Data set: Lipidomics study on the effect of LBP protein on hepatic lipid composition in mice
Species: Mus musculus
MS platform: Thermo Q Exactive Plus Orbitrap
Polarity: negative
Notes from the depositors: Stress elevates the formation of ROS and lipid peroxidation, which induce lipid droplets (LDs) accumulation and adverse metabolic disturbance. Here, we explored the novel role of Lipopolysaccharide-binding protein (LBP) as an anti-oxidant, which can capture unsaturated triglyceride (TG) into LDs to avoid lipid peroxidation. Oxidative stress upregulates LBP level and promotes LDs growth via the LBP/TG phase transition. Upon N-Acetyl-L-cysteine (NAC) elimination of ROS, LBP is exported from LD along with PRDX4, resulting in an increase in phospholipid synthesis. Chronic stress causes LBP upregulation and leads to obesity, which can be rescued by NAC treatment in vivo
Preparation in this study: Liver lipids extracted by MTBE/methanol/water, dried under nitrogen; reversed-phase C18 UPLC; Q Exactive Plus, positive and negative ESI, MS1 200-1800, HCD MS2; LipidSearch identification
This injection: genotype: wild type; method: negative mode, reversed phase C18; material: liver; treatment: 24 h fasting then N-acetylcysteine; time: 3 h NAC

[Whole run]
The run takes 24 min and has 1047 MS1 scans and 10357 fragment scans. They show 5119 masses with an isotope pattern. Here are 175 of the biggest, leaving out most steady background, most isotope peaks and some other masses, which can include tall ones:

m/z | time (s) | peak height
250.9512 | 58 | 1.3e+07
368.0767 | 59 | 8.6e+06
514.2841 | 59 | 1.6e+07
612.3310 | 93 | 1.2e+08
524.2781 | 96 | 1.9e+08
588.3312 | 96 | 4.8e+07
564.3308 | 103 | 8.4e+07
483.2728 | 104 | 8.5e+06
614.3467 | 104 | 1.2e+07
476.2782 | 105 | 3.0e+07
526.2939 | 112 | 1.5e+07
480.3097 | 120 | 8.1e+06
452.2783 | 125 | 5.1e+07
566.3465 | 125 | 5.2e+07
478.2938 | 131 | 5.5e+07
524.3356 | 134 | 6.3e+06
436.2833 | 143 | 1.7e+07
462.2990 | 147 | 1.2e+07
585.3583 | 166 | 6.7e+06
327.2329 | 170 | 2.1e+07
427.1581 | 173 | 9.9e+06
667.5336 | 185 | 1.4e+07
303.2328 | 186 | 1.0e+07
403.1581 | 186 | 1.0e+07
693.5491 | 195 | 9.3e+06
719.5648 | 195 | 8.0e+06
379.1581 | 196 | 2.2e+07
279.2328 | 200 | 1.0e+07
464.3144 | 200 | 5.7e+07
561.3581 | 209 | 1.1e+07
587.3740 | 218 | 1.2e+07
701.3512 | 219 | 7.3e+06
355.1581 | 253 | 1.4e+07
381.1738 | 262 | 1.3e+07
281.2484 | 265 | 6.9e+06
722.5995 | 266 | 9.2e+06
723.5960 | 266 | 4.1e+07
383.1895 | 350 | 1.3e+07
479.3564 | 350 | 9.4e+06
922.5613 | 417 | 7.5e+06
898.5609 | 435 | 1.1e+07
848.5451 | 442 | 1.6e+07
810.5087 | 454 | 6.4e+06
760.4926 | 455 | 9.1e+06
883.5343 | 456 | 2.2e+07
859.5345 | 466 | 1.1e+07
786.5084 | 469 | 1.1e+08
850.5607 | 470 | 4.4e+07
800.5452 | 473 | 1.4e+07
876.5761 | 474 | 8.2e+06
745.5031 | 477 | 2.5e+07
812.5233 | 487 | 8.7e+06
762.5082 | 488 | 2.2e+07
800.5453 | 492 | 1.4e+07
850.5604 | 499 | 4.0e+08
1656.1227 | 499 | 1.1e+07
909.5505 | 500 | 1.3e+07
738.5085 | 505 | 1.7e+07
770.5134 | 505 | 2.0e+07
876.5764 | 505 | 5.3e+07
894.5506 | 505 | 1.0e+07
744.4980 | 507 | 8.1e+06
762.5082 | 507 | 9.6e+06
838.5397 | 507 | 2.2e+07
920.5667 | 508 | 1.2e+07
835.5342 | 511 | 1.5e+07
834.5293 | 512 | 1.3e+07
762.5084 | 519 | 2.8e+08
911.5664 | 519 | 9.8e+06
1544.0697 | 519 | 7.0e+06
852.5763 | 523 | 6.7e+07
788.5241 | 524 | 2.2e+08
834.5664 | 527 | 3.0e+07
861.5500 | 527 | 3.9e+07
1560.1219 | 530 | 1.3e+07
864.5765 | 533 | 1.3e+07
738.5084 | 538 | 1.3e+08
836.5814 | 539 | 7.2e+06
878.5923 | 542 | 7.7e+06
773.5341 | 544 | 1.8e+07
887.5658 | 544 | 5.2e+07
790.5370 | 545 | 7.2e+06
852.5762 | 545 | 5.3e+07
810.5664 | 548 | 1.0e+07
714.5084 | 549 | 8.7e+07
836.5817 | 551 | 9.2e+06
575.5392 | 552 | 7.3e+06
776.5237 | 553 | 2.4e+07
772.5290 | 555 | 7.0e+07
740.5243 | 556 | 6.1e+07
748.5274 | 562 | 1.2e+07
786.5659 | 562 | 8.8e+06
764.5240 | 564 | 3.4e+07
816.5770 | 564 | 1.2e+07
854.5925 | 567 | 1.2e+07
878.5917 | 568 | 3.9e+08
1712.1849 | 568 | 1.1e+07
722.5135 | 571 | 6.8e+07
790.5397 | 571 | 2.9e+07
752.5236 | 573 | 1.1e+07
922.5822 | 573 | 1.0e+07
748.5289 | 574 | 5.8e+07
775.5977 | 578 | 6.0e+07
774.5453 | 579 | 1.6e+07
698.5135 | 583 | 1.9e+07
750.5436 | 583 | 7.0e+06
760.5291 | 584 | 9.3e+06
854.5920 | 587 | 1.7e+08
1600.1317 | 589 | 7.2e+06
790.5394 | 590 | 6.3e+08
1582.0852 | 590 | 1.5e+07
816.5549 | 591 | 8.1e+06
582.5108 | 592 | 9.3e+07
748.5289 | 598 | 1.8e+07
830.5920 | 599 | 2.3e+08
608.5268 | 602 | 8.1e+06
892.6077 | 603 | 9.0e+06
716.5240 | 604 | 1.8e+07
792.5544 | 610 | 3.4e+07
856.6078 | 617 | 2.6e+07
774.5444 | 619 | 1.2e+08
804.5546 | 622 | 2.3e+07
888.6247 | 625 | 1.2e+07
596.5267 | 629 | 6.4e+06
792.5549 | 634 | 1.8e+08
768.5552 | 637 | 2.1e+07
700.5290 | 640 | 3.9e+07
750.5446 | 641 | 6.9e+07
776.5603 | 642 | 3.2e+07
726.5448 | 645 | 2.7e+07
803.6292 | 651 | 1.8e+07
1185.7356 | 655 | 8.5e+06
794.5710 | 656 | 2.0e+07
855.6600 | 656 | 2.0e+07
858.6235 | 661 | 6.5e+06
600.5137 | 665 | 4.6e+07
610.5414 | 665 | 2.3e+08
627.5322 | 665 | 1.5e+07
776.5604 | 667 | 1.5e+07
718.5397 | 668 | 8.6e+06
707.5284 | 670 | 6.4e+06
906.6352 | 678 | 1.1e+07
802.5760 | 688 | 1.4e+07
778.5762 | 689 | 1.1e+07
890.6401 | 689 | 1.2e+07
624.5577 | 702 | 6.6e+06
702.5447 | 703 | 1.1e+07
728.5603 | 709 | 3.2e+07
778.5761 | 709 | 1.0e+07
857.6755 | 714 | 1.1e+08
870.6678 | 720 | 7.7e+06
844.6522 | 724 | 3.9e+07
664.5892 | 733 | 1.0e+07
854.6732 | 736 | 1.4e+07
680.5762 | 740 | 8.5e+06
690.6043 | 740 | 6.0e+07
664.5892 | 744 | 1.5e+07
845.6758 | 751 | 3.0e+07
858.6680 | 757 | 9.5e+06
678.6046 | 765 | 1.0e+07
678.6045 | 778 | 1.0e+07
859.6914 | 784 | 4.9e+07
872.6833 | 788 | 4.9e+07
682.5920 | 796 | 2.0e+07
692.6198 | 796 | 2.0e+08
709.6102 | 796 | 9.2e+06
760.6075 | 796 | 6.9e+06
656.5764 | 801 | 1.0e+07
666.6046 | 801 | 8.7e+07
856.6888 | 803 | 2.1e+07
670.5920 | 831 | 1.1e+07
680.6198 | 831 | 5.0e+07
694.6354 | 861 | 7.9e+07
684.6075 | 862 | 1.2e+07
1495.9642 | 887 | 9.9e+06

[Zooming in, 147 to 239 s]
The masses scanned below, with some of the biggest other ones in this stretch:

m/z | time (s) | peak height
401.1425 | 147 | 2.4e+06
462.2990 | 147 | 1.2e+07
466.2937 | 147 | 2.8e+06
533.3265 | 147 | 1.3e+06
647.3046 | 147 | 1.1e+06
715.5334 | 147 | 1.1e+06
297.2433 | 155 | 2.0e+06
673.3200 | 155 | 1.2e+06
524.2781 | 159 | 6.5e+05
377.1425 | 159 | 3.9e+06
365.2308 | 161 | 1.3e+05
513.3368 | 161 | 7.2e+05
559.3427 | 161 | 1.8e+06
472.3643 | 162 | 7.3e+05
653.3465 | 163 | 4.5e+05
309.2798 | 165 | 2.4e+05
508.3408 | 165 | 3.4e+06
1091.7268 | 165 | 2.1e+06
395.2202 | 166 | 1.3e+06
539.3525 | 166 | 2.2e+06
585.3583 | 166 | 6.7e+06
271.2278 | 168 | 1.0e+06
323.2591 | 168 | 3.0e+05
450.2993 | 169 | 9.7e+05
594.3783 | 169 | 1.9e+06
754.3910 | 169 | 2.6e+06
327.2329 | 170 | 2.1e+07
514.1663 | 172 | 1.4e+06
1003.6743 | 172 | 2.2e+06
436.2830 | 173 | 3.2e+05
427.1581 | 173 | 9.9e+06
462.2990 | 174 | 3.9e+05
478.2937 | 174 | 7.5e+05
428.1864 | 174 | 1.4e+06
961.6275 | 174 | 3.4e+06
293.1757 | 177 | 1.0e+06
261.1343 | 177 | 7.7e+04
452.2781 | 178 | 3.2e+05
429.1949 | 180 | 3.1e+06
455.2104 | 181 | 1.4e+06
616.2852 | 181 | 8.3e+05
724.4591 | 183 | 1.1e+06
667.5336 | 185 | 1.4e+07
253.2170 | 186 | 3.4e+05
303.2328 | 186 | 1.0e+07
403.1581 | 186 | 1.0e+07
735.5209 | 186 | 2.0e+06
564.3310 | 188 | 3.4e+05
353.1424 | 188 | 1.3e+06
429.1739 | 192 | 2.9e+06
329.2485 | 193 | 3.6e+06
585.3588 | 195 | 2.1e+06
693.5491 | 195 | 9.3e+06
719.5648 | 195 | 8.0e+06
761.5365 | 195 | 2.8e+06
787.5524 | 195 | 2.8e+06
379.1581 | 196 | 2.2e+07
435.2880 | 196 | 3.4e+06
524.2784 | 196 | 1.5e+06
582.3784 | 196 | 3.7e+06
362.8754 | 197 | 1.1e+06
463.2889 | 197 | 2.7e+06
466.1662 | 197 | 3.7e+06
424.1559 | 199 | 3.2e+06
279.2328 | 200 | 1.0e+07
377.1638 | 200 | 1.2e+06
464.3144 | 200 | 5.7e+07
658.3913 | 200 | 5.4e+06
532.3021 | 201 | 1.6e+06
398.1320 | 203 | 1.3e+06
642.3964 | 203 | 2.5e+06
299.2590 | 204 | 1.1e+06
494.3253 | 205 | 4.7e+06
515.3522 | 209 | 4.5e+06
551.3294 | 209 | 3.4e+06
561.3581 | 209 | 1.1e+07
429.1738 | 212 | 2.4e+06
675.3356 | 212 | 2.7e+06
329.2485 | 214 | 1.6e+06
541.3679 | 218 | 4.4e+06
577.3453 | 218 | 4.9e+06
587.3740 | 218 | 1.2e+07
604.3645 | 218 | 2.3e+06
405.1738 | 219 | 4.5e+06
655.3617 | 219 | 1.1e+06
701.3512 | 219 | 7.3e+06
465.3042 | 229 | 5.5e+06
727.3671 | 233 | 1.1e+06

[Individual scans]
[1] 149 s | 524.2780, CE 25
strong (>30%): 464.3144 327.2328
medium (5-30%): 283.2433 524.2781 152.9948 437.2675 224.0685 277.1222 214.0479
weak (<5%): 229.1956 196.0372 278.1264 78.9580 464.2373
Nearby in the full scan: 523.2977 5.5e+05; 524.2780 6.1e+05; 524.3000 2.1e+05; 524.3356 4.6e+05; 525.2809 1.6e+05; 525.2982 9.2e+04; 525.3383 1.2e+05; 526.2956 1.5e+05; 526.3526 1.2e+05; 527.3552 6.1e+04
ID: Composition C27H43NO7P-; not identified further. The spectrum may be mixed.

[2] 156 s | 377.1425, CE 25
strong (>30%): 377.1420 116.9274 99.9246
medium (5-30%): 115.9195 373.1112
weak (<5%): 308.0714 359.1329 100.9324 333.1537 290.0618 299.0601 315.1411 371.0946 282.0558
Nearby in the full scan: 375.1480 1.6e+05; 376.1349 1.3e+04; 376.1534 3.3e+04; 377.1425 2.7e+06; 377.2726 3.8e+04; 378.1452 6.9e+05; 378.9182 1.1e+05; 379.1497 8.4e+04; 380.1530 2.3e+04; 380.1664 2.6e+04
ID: Probably not a sample metabolite as such: iron adduct ion, FeC16H32NO3Cl-. (p = 0.59)

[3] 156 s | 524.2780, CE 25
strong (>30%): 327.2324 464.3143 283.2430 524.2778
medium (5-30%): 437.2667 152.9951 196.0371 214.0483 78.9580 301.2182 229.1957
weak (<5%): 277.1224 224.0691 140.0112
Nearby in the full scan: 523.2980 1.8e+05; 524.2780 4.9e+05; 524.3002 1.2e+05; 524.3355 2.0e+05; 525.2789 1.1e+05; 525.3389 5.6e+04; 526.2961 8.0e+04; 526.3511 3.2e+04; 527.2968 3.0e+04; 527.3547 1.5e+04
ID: Lipid: LPE 22:6 (C27H44NO7P, [M-H]-).
Annotated peaks: 524.2778 precursor; 327.2324 C22H31O2- (loss of C5H12NO5P); 283.2430 C21H31-; 277.1224 C19H17O2-; 229.1957 C17H25-; 214.0483 C5H13NO6P-; 196.0371 C5H11NO5P-; 152.9951 C3H6O5P-

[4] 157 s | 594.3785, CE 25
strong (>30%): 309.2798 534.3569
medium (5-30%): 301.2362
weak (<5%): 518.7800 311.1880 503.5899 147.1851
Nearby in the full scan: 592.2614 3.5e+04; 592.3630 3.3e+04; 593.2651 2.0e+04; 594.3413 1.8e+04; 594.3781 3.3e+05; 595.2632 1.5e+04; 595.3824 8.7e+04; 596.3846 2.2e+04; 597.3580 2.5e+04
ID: Fragments are those of a lysophosphatidylcholine. Mass fits LPC 20:1, C28H56NO7P, as [M+HCOO]-.
Annotated peaks: 534.3569 C27H53NO7P- (loss of C2H4O2); 309.2798 C20H37O2-

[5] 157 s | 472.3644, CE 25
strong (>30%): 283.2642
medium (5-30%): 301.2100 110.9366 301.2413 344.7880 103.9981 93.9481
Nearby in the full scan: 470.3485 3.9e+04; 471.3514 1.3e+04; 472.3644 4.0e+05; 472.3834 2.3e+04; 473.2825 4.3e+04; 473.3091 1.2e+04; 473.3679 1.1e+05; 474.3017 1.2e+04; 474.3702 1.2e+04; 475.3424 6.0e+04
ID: Best ion formula, uncertain: C26H50NO6-. (p = 0.71). Likely class: Fatty Acyls.
Annotated peaks: 283.2642 C18H35O2- (loss of C8H15NO4); 103.9981 C2H2NO4-

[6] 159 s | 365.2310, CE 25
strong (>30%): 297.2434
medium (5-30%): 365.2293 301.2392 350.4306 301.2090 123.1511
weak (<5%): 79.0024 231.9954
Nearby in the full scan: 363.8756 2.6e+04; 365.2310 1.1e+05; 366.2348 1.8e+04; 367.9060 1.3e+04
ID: Composition C19H34NaO5-; not identified further. Another ion of the same compound would help confirm this. (p = 0.91).
Annotated peaks: 365.2293 precursor; 297.2434 C18H33O3- (loss of CHNaO2)

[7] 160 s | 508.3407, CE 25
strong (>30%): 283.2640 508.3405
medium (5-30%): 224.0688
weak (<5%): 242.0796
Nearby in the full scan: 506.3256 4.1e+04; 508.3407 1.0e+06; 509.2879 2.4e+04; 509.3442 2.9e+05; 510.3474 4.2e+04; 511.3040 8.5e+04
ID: Ion C25H51NO7P-, likely [M-H]- of C25H52NO7P; structure open. (p = 0.99). Likely class: Glycerophospholipids.
Annotated peaks: 508.3405 precursor; 283.2640 C18H35O2-; 224.0688 C7H15NO5P-
Structure candidates for C25H52NO7P [M-H]-, most likely first: CCCCCCCCCCCCCCCCCC(=O)OCC(O)COP(=O)(O)OCCN(C)C 0.47; not listed 0.53

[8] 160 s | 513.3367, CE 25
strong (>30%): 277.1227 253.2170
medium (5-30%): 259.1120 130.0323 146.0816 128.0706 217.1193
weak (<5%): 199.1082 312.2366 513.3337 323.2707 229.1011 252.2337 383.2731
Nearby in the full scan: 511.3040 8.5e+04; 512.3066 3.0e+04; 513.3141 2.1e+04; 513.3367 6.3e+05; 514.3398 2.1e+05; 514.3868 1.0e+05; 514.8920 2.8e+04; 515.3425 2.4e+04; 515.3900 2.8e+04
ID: Formula candidates: C27H49N2O5S- 0.71. If right, neutral C27H50N2O5S, [M-H]-. Under C27H49N2O5S-: fragment formulas: 312.2366 C18H34NOS-, 253.2170 C16H29O2-, 217.1193 C9H17N2O4-, 199.1082 C9H15N2O3-, 146.0816 C6H12NO3-, 130.0323 C5H8NOS-, 128.0706 C6H10NO2-.

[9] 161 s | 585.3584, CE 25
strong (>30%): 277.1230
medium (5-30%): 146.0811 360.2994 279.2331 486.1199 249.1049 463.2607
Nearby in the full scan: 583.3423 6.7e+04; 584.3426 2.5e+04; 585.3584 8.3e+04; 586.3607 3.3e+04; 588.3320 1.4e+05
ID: Best ion formula, uncertain: C30H53N2O7S-. (p = 0.63).
Annotated peaks: 279.2331 C18H31O2-

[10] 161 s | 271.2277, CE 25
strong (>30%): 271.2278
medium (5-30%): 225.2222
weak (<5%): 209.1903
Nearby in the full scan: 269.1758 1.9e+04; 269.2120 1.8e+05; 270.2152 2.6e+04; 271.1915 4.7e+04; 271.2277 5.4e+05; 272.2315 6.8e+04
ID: Composition C16H31O3-; not identified further. This scan alone may not settle the call. (p = 0.98).
Annotated peaks: 271.2278 precursor; 225.2222 C15H29O- (loss of CH2O2); 209.1903 C14H25O- (loss of C2H6O2)

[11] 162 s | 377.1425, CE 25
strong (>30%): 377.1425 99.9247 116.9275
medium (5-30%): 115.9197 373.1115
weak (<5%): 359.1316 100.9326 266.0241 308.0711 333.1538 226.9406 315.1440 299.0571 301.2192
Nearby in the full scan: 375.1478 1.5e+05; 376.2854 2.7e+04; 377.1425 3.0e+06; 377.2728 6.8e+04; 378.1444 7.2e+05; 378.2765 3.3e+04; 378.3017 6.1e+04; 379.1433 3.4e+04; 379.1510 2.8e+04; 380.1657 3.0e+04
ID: Probably not a sample metabolite as such: iron adduct ion, FeC16H32NO3Cl-. (p = 0.59)

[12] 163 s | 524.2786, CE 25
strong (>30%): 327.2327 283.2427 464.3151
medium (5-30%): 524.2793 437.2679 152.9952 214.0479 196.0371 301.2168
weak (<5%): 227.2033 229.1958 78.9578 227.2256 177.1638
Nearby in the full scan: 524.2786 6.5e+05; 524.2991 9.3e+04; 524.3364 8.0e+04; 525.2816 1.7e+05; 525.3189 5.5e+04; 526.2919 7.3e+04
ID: Fragments are those of a lysophosphatidylethanolamine. Mass fits LPE 22:6, C27H44NO7P, as [M-H]-.
Annotated peaks: 524.2793 precursor; 327.2327 C22H31O2- (loss of C5H12NO5P); 301.2168 C20H29O2-; 283.2427 C21H31-; 229.1958 C17H25-; 214.0479 C5H13NO6P-; 196.0371 C5H11NO5P-; 152.9952 C3H6O5P-

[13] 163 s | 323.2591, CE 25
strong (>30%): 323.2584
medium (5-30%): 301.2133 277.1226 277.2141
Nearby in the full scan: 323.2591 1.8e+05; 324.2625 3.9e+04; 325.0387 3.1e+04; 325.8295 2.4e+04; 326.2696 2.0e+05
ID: Best ion formula, uncertain: C20H35O3-. This scan alone may not settle the call.

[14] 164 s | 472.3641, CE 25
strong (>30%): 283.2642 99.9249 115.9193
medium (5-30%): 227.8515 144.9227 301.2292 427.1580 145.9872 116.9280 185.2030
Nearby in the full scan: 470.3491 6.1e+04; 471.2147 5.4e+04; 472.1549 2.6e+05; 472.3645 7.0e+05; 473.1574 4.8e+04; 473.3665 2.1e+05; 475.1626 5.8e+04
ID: Best ion formula, uncertain: C26H50NO6-. This scan alone may not settle the call. Some main peaks are unassigned, so the spectrum may be mixed.

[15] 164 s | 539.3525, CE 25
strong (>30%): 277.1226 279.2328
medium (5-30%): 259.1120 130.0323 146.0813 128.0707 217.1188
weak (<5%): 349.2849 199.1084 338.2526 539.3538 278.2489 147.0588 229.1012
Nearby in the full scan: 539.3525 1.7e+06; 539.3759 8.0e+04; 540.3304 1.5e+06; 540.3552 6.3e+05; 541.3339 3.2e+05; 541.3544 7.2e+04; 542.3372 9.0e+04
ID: Appears at about the same time as scan 9, and together they fit one molecule, C29H52N2O5S, as [M+HCOO]- there and [M-H]- here. That would make the ion C29H51N2O5S-.
Annotated peaks: 539.3538 precursor; 349.2849 C21H37N2O2- (loss of C8H14O3S); 279.2328 C18H31O2-; 217.1188 C9H17N2O4-; 199.1084 C9H15N2O3-; 146.0813 C6H12NO3-; 130.0323 C5H8NOS-; 128.0707 C6H10NO2-

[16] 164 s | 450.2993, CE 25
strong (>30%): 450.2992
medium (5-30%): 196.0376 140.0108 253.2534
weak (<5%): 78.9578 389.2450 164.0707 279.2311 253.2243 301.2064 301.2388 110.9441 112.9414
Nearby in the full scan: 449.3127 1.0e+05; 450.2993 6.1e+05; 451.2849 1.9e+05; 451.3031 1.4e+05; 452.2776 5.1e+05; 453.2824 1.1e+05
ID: Composition C22H45NO6P-; not identified further. (p = 1.00).
Annotated peaks: 450.2992 precursor; 389.2450 C20H38O5P- (loss of C2H7NO); 253.2534 C17H33O- (loss of C5H12NO5P); 196.0376 C5H11NO5P-; 164.0707 C9H10NO2-; 140.0108 C2H7NO4P-

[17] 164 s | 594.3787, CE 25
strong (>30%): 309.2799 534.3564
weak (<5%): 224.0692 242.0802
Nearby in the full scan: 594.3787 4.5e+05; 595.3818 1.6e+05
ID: Lipid: LPC 20:1 (C28H56NO7P, [M+HCOO]-). The chain is known only by its carbons and double bonds.
Annotated peaks: 534.3564 C27H53NO7P- (loss of C2H4O2); 309.2799 C20H37O2-; 224.0692 C7H15NO5P-

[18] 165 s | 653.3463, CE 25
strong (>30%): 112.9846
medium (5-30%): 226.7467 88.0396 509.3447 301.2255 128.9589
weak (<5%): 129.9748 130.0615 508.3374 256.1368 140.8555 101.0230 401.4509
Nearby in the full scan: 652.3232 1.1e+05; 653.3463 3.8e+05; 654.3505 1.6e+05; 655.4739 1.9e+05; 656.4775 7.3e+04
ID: Elutes with scan 9, and the two masses fit one molecule, C29H52N2O5S, as [M+HCOO]- there and [M+HCOO+HCOONa]- here. Going by this scan only: Ion C31H52F3N2O7S-, likely [M+CF3COO]- of C29H52N2O5S; structure open. Another ion of the same compound would help confirm this. (p = 0.90).
Annotated peaks: 112.9846 C2F3O2-; 88.0396 C3H6NO2-

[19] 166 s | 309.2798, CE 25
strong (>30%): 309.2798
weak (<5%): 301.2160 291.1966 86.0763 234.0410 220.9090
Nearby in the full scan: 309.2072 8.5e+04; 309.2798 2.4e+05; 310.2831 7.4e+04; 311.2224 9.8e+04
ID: Best ion formula, uncertain: C20H37O2-.

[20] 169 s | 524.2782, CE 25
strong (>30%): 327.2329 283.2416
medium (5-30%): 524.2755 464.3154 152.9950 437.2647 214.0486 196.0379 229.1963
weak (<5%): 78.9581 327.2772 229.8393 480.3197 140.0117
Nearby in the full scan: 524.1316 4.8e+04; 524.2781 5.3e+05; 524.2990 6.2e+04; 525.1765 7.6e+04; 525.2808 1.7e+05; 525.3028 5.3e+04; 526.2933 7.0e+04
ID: Level 3: LPE 22:6 | C27H44NO7P | [M-H]-.
Annotated peaks: 524.2755 precursor; 327.2329 C22H31O2- (loss of C5H12NO5P); 229.1963 C17H25-; 214.0486 C5H13NO6P-; 196.0379 C5H11NO5P-; 152.9950 C3H6O5P-; 78.9581 O3P-

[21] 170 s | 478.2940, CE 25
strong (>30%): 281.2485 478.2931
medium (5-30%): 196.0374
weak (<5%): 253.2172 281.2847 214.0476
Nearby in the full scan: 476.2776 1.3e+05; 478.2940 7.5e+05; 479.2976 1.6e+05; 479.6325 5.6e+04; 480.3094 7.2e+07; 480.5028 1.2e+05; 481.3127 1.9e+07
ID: Lipid: LPE 18:1 (C23H46NO7P, [M-H]-). Double-bond position and branching are not determined.
Annotated peaks: 478.2931 precursor; 281.2485 C18H33O2- (loss of C5H12NO5P); 196.0374 C5H11NO5P-

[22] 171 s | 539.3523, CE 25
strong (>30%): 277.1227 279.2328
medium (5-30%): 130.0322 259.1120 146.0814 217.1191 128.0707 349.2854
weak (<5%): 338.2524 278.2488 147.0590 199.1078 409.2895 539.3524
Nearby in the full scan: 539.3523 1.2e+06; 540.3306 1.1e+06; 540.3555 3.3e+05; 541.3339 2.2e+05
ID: Appears at about the same time as scan 9, and the two masses fit one molecule, C29H52N2O5S, as [M+HCOO]- there and [M-H]- here. The ion is then C29H51N2O5S-.
Annotated peaks: 539.3524 precursor; 349.2854 C21H37N2O2- (loss of C8H14O3S); 338.2524 C20H36NOS-; 279.2328 C18H31O2-; 217.1191 C9H17N2O4-; 146.0814 C6H12NO3-; 130.0322 C5H8NOS-; 128.0707 C6H10NO2-
Structure candidates for C29H52N2O5S [M-H]-, most likely first: CCCCCC=CCC=CCCCCCCCC(=O)SCCNC(=O)CCNC(=O)C(O)C(C)(C)CO (in silico) 0.14; CCCCCC=CCC=CCCCCCCCC(=O)OCC(C)(C)C(O)C(=O)NCCC(=O)NCCS (in silico) 0.05; not listed 0.81

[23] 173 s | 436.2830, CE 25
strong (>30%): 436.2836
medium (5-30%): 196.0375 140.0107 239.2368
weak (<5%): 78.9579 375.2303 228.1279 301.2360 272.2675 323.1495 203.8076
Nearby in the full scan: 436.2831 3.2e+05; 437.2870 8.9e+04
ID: Composition C21H43NO6P-; not identified further. (p = 1.00). Likely class: Glycerophospholipids.
Annotated peaks: 436.2836 precursor; 375.2303 C19H36O5P- (loss of C2H7NO); 196.0375 C5H11NO5P-; 140.0107 C2H7NO4P-

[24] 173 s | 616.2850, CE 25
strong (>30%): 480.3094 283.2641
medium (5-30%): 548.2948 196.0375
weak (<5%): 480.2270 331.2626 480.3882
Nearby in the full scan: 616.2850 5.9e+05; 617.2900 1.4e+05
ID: No annotation.

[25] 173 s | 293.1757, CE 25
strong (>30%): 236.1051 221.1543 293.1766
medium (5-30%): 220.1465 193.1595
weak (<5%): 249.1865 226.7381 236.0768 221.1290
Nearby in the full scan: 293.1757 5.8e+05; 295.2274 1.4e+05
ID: Composition C17H25O4-; not identified further. (p = 1.00).
Annotated peaks: 293.1766 precursor; 249.1865 C16H25O2- (loss of CO2); 236.1051 C13H16O4-•; 221.1543 C14H21O2- (loss of C3H4O2); 220.1465 C14H20O2-•; 193.1595 C13H21O- (loss of C4H4O3)

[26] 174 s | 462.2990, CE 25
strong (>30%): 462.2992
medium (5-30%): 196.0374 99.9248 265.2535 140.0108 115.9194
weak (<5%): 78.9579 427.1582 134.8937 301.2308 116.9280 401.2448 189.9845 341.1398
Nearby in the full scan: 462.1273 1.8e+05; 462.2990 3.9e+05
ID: Composition C23H45NO6P-; not identified further. (p = 0.98). Likely class: Glycerophospholipids.
Annotated peaks: 462.2992 precursor; 401.2448 C21H38O5P- (loss of C2H7NO); 265.2535 C18H33O- (loss of C5H12NO5P); 196.0374 C5H11NO5P-; 140.0108 C2H7NO4P-

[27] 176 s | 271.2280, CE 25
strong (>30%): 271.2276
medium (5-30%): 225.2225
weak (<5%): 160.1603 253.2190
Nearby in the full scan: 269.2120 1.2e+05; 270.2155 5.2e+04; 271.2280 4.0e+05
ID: Composition C16H31O3-; not identified further. (p = 1.00). Likely class: Fatty Acyls.
Annotated peaks: 271.2276 precursor; 225.2225 C15H29O- (loss of CH2O2)

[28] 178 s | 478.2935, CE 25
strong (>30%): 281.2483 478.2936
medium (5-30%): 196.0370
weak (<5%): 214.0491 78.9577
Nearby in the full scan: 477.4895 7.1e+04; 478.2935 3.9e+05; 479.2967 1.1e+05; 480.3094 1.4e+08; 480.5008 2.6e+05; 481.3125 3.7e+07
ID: Level 3: LPE 18:1 | C23H46NO7P | [M-H]-.
Annotated peaks: 478.2936 precursor; 281.2483 C18H33O2- (loss of C5H12NO5P); 196.0370 C5H11NO5P-

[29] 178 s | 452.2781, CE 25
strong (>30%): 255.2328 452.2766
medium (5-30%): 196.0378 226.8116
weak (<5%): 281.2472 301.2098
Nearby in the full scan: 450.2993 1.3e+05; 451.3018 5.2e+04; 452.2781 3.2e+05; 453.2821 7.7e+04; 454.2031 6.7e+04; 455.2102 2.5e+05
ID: LPE 16:0, C21H44NO7P, [M-H]-; lysophosphatidylethanolamine by its class-specific fragments.
Annotated peaks: 452.2766 precursor; 255.2328 C16H31O2- (loss of C5H12NO5P); 196.0378 C5H11NO5P-

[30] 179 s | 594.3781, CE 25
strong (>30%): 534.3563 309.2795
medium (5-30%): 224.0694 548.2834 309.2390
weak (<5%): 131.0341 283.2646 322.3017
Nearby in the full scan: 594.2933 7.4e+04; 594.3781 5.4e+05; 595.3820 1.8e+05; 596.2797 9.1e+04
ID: Level 3: LPC 20:1 | C28H56NO7P | [M+HCOO]-.
Annotated peaks: 534.3563 C27H53NO7P- (loss of C2H4O2); 309.2795 C20H37O2-; 283.2646 C18H35O2-; 224.0694 C7H15NO5P-; 131.0341 C5H7O4-

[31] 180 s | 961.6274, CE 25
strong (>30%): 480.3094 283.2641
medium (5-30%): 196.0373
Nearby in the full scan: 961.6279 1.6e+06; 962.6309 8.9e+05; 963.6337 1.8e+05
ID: Composition C46H95N2O14P2-; not identified further. (p = 0.91). Likely class: Glycerophospholipids.
Annotated peaks: 480.3094 C23H47NO7P-; 283.2641 C18H35O2-; 196.0373 C5H11NO5P-

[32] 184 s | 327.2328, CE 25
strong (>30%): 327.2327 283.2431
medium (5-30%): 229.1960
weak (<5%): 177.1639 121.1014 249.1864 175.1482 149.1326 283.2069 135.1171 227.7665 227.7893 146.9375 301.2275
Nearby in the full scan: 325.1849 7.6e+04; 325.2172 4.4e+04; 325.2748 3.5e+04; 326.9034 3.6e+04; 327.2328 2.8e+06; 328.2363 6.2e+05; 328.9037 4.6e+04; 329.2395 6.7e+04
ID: Composition C22H31O2-; not identified further. (p = 1.00). Likely class: Fatty Acyls. May be an in-source fragment.
Annotated peaks: 327.2327 precursor; 283.2431 C21H31- (loss of CO2); 229.1960 C17H25- (loss of C5H6O2); 177.1639 C13H21- (loss of C9H10O2)

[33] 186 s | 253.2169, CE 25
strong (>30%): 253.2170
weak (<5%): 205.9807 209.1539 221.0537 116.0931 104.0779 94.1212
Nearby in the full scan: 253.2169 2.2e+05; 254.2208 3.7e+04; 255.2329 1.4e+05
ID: Composition C16H29O2-; not identified further. This scan alone may not settle the call.

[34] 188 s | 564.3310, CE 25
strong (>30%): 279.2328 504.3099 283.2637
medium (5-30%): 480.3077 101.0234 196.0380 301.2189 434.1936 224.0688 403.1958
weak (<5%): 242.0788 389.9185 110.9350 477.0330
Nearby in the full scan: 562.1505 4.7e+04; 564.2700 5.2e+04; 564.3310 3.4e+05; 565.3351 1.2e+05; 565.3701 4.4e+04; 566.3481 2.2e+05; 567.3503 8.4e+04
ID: Fragments are those of a lysophosphatidylcholine. Mass fits LPC 18:2, C26H50NO7P, as [M+HCOO]-. Double-bond position and branching are not determined.
Annotated peaks: 504.3099 C25H47NO7P- (loss of C2H4O2); 480.3077 C23H47NO7P- (loss of C4H4O2); 434.1936 C19H33NO8P- (loss of C8H18O); 283.2637 C18H35O2-; 279.2328 C18H31O2-; 242.0788 C7H17NO6P-; 224.0688 C7H15NO5P-; 196.0380 C5H11NO5P-; 101.0234 C4H5O3-

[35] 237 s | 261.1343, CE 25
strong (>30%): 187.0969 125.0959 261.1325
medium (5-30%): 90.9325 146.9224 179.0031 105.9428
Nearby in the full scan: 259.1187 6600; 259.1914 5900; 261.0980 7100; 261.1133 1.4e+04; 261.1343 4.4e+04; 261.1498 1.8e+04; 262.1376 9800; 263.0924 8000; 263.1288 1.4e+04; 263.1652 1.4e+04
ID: Best ion formula, uncertain: C12H21O6-.

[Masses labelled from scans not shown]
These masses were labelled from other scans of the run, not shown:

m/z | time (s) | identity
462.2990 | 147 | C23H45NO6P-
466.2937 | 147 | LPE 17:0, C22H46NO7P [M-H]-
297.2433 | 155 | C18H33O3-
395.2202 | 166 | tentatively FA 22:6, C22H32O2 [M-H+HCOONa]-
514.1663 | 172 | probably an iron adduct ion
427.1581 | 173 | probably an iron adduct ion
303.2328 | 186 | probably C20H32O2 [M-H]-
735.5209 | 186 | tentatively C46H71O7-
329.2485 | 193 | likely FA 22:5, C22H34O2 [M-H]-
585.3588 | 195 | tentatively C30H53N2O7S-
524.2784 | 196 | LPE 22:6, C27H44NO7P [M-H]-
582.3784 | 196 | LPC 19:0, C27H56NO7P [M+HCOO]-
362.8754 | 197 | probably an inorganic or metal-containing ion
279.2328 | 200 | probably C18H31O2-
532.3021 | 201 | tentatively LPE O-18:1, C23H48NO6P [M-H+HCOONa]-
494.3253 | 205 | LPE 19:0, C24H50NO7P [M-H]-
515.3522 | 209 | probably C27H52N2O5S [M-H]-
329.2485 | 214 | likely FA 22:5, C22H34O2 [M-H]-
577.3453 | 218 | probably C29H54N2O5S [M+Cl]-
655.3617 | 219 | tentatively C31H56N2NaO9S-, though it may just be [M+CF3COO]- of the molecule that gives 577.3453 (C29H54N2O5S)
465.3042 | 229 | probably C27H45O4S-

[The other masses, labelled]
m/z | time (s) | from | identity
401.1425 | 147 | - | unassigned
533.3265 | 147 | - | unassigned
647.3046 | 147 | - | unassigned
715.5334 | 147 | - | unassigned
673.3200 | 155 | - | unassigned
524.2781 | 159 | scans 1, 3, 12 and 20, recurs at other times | LPE 22:6, C27H44NO7P [M-H]- (perhaps background, or a peak's tail)
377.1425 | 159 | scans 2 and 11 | probably an iron adduct ion
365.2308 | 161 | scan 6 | probably C19H34NaO5-
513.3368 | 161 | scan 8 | unassigned
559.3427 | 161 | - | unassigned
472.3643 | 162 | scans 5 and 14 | tentatively C26H50NO6-
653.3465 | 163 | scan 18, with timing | probably [M+CF3COO]- of the molecule that gives 539.3525 (C29H52N2O5S)
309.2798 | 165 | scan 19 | tentatively C20H37O2-
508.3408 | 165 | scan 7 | probably C25H52NO7P [M-H]-
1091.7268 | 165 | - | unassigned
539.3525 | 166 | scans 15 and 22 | probably C29H52N2O5S [M-H]-
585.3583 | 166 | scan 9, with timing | probably [M+HCOO]- of the molecule that gives 539.3525 (C29H52N2O5S)
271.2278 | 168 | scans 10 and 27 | probably C16H31O3-
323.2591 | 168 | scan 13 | tentatively C20H35O3-
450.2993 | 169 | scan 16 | C22H45NO6P-
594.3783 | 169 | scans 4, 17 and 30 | LPC 20:1, C28H56NO7P [M+HCOO]-
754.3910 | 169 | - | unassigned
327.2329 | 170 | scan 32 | C22H31O2-
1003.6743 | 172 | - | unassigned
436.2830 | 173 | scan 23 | C21H43NO6P-
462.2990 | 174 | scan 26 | C23H45NO6P-
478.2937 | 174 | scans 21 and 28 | LPE 18:1, C23H46NO7P [M-H]-
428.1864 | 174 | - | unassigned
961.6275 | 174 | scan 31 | C46H95N2O14P2-
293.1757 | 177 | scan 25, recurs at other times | C17H25O4- (perhaps background, or a peak's tail)
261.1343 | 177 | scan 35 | tentatively C12H21O6-
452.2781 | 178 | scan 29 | LPE 16:0, C21H44NO7P [M-H]-
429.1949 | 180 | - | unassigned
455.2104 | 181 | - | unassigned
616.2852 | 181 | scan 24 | unassigned
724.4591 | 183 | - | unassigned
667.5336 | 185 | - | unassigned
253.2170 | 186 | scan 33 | probably C16H29O2-
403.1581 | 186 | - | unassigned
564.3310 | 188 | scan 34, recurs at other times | LPC 18:2, C26H50NO7P [M+HCOO]- (perhaps background, or a peak's tail)
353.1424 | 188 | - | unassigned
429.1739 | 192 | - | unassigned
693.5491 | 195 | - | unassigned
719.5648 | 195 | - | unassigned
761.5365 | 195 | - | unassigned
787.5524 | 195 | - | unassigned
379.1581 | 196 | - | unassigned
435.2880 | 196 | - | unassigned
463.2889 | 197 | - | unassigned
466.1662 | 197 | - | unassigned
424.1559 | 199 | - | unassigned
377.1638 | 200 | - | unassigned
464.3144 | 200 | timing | probably [M-H]- of the molecule that gives 532.3021 (tentatively LPE O-18:1)
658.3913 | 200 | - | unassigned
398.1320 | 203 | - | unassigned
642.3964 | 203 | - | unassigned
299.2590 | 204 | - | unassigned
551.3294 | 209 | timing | probably [M+Cl]- of the molecule that gives 515.3522 (C27H52N2O5S)
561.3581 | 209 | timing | probably [M+HCOO]- of the molecule that gives 515.3522 (C27H52N2O5S)
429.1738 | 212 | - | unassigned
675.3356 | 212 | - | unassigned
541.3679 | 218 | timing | probably [M-H]- of the molecule that gives 577.3453 (C29H54N2O5S)
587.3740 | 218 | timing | probably [M+HCOO]- of the molecule that gives 577.3453 (C29H54N2O5S)
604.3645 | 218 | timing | probably [M+NO3]- of the molecule that gives 577.3453 (C29H54N2O5S)
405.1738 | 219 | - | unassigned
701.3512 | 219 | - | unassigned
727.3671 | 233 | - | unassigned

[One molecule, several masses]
- At 166 s, 3 masses probably come from one molecule, C29H52N2O5S: 539.3525 [M-H]-, 585.3583 [M+HCOO]- and 653.3465 [M+CF3COO]-.
- At 201 s, 2 masses probably come from one molecule, tentatively LPE O-18:1 (C23H48NO6P): 532.3021 [M-H+HCOONa]- and 464.3144 [M-H]-.
- At 209 s, 3 masses probably come from one molecule, C27H52N2O5S: 515.3522 [M-H]-, 561.3581 [M+HCOO]- and 551.3294 [M+Cl]-.
- At 218 s, 4 masses probably come from one molecule, C29H54N2O5S: 577.3453 [M+Cl]-, 541.3679 [M-H]-, 587.3740 [M+HCOO]- and 604.3645 [M+NO3]-.